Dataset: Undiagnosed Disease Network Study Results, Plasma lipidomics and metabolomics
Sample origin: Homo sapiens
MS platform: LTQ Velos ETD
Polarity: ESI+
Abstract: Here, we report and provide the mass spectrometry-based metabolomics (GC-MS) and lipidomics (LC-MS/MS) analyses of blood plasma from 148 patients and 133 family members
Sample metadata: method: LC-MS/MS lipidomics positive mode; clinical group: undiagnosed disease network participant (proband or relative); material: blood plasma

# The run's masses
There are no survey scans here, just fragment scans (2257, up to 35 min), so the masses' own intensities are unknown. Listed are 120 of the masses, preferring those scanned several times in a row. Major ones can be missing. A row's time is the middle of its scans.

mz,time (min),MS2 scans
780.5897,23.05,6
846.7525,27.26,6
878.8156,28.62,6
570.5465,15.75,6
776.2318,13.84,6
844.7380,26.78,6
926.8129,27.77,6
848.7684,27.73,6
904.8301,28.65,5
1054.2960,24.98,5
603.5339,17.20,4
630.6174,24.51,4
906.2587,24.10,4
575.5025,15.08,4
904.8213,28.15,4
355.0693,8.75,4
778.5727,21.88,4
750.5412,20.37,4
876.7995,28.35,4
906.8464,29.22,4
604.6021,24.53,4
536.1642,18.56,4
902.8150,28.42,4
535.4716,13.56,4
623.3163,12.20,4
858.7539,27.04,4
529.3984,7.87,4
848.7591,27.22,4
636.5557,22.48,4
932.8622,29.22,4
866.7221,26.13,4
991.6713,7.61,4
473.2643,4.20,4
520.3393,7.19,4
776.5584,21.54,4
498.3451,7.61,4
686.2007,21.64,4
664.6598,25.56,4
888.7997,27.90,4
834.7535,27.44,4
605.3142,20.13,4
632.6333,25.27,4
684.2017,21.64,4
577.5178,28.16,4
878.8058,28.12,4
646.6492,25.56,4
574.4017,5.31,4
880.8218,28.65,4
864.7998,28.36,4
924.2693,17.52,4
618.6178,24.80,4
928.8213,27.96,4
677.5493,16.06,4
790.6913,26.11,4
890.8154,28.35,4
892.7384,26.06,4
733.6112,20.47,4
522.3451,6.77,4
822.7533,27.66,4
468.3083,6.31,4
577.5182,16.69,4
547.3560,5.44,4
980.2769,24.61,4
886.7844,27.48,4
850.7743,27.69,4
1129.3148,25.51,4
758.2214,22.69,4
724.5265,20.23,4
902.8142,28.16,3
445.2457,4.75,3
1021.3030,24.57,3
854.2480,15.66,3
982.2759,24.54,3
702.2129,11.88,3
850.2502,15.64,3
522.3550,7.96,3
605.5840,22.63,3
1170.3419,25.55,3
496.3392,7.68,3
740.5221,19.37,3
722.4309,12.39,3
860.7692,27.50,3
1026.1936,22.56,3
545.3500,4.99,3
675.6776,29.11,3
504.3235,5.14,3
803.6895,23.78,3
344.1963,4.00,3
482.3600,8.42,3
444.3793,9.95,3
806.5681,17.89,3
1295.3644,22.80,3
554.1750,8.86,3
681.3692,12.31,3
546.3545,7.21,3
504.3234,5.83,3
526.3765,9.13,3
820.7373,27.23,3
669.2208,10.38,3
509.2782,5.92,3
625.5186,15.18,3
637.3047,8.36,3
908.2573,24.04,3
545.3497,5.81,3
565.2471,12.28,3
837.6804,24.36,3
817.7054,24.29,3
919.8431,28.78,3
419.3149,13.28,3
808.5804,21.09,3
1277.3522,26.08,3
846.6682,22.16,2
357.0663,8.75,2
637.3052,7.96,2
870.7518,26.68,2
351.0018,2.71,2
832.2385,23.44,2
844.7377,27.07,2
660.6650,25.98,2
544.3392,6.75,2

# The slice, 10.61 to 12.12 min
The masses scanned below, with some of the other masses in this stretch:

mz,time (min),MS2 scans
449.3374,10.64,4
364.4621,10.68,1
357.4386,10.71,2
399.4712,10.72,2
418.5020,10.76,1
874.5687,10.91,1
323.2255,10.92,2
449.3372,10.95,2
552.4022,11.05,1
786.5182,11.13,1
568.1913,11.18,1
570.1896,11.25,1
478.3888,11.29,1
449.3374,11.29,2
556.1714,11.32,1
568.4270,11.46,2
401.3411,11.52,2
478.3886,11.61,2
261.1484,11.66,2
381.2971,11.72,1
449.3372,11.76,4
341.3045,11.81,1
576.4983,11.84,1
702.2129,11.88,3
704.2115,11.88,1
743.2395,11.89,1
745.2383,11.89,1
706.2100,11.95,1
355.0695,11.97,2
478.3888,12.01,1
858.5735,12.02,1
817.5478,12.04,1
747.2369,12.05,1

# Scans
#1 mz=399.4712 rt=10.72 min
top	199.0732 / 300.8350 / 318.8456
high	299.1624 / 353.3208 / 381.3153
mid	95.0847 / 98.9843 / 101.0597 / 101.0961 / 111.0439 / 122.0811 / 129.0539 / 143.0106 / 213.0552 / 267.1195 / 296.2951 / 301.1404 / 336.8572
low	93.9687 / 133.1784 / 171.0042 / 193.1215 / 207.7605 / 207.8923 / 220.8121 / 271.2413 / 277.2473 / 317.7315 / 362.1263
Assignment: Fragments with one fitting formula: 122.0811 C4H12NO3+, 111.0439 C6H7O2+, 101.0961 C6H13O+, 101.0597 C5H9O2+.

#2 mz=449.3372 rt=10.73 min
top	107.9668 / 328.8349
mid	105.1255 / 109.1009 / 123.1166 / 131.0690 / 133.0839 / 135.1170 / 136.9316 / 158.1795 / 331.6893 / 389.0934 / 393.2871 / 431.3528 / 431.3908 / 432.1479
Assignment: Tentative composition C26H45N2O4+. This scan alone may not settle the call.

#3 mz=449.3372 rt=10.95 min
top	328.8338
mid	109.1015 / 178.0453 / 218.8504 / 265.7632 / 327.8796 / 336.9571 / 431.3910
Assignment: Tentative composition C26H45N2O4+. This scan alone may not settle the call.

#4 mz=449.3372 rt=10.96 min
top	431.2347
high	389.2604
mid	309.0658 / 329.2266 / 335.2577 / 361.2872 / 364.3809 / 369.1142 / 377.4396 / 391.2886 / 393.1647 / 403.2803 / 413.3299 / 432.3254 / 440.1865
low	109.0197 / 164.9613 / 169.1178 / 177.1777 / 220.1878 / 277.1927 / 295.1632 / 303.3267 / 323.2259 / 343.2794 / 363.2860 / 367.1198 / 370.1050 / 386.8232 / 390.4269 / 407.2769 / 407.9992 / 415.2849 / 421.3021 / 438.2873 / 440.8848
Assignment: Tentative composition C26H45N2O4+. This scan alone may not settle the call. Much of the strong signal is not assigned to this ion.

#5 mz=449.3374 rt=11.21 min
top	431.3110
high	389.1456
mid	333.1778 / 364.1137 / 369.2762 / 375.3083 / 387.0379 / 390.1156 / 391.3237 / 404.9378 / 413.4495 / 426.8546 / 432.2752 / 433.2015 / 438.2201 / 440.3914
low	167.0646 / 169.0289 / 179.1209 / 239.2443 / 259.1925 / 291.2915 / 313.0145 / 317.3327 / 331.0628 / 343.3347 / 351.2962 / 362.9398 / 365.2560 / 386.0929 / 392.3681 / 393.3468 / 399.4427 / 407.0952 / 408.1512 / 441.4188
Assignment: Tentative composition C26H45N2O4+. This scan alone may not settle the call. Much of the strong signal is not assigned to this ion.

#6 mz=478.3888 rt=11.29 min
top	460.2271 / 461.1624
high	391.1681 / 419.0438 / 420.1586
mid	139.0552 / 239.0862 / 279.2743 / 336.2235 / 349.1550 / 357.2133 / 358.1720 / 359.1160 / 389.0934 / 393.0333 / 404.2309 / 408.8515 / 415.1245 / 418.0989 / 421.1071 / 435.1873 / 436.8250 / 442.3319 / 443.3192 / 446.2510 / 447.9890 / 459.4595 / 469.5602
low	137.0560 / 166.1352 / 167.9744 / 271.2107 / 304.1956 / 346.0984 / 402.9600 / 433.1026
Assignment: Tentative composition C29H52NO4+. Much of the strong signal is not assigned to this ion.

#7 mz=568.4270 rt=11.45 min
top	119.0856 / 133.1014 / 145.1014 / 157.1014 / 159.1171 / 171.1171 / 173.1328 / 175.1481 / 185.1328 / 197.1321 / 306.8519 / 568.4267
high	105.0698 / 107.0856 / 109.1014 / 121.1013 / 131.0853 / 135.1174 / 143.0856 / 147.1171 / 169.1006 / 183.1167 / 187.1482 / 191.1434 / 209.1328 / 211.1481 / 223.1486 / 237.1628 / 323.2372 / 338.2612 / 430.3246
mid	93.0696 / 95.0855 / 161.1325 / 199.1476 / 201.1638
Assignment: Fragments with one fitting formula: 173.1328 C13H17+, 171.1171 C13H15+, 161.1325 C12H17+, 159.1171 C12H15+, 157.1014 C12H13+, 147.1171 C11H15+, 145.1014 C11H13+, 143.0856 C11H11+, 135.1174 C10H15+, 133.1014 C10H13+, 131.0853 C10H11+, 121.1013 C9H13+, 119.0856 C9H11+, 109.1014 C8H13+, 107.0856 C8H11+, 105.0698 C8H9+, 95.0855 C7H11+, 93.0696 C7H9+. Formula candidates: C36H59NO2P+, score 0.14.

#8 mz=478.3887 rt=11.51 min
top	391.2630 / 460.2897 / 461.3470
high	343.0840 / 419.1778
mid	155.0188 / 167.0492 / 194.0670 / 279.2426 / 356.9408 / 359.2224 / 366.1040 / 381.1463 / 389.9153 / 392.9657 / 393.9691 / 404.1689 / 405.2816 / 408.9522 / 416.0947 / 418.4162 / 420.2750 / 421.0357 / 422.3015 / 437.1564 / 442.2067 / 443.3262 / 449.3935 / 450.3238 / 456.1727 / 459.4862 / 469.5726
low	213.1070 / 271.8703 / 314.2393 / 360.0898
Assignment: Tentative composition C29H52NO4+. Much of the strong signal is not assigned to this ion.

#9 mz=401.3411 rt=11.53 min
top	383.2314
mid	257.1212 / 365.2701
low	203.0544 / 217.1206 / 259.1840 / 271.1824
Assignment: Composition C27H45O2+; not identified further. This scan alone may not settle the call. Much of the strong signal is not assigned to this ion.

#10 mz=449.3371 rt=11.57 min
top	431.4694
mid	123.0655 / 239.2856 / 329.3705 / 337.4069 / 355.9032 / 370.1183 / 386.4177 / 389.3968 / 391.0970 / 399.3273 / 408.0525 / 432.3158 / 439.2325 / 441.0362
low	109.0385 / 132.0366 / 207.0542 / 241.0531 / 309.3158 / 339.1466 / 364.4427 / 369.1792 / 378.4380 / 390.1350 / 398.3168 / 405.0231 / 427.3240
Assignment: Tentative composition C26H45N2O4+. This scan alone may not settle the call. Much of the strong signal is not assigned to this ion.

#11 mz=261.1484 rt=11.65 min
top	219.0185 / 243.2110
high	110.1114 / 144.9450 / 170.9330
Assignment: Tentative composition C16H21O3+. This scan alone may not settle the call.

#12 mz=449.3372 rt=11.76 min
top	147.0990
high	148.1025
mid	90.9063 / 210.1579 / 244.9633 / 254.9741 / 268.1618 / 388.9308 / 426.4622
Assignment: Tentative composition C26H45N2O4+. This scan alone may not settle the call. Much of the strong signal is not assigned to this ion.

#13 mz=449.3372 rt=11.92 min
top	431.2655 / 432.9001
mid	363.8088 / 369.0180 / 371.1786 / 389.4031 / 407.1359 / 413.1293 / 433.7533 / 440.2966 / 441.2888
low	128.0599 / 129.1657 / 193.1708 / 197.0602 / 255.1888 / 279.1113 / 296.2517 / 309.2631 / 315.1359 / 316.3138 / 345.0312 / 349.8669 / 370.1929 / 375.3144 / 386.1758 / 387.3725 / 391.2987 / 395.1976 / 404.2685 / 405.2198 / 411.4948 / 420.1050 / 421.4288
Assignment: Tentative composition C26H45N2O4+. This scan alone may not settle the call. Much of the strong signal is not assigned to this ion.

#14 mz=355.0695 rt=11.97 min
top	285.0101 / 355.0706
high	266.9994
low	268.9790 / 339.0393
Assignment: Likely siloxane background ion. Estimated probability 0.95.

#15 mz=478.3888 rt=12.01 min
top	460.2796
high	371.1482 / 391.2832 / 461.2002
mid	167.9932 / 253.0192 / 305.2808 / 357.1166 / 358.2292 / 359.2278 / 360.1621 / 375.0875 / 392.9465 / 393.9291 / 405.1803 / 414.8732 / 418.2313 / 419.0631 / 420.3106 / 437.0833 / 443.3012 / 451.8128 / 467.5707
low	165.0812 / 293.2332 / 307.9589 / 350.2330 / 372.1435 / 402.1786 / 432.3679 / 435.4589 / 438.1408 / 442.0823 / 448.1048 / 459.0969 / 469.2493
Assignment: Tentative composition C29H52NO4+. Much of the strong signal is not assigned to this ion.

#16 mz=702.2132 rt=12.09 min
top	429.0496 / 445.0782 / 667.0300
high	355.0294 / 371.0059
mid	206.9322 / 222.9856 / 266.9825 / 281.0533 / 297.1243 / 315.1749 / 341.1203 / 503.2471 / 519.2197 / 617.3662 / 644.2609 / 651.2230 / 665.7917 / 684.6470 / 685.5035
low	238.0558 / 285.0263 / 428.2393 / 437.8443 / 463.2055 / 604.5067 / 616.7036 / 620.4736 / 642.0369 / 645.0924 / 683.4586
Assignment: Likely siloxane background ion. This scan alone may not settle the call. Estimated probability 0.93.

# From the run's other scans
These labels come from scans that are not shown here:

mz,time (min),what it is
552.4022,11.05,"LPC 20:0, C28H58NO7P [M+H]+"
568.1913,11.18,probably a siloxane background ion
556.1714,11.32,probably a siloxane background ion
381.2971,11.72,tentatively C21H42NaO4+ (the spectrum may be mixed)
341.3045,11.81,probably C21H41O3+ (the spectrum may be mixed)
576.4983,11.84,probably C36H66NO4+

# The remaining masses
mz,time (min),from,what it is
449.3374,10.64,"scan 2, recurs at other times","tentatively C26H45N2O4+ (perhaps background, or a peak's tail)"
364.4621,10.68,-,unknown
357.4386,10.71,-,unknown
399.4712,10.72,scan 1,unknown
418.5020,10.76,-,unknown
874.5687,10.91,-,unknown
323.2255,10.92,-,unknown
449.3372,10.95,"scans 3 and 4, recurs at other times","tentatively C26H45N2O4+ (perhaps background, or a peak's tail)"
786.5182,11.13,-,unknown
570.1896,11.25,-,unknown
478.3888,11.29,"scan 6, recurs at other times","tentatively C29H52NO4+ (the spectrum may be mixed) (perhaps background, or a peak's tail)"
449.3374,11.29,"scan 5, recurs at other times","tentatively C26H45N2O4+ (the spectrum may be mixed) (perhaps background, or a peak's tail)"
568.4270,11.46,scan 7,unknown
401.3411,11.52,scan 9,probably C27H45O2+ (the spectrum may be mixed)
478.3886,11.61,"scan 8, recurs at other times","tentatively C29H52NO4+ (the spectrum may be mixed) (perhaps background, or a peak's tail)"
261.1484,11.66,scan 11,tentatively C16H21O3+
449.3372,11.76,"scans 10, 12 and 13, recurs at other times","tentatively C26H45N2O4+ (the spectrum may be mixed) (perhaps background, or a peak's tail)"
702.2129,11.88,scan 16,probably a siloxane background ion
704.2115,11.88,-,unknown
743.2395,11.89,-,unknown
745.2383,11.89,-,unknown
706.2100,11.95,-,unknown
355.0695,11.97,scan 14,probably a siloxane background ion
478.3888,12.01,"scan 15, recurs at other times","tentatively C29H52NO4+ (the spectrum may be mixed) (perhaps background, or a peak's tail)"
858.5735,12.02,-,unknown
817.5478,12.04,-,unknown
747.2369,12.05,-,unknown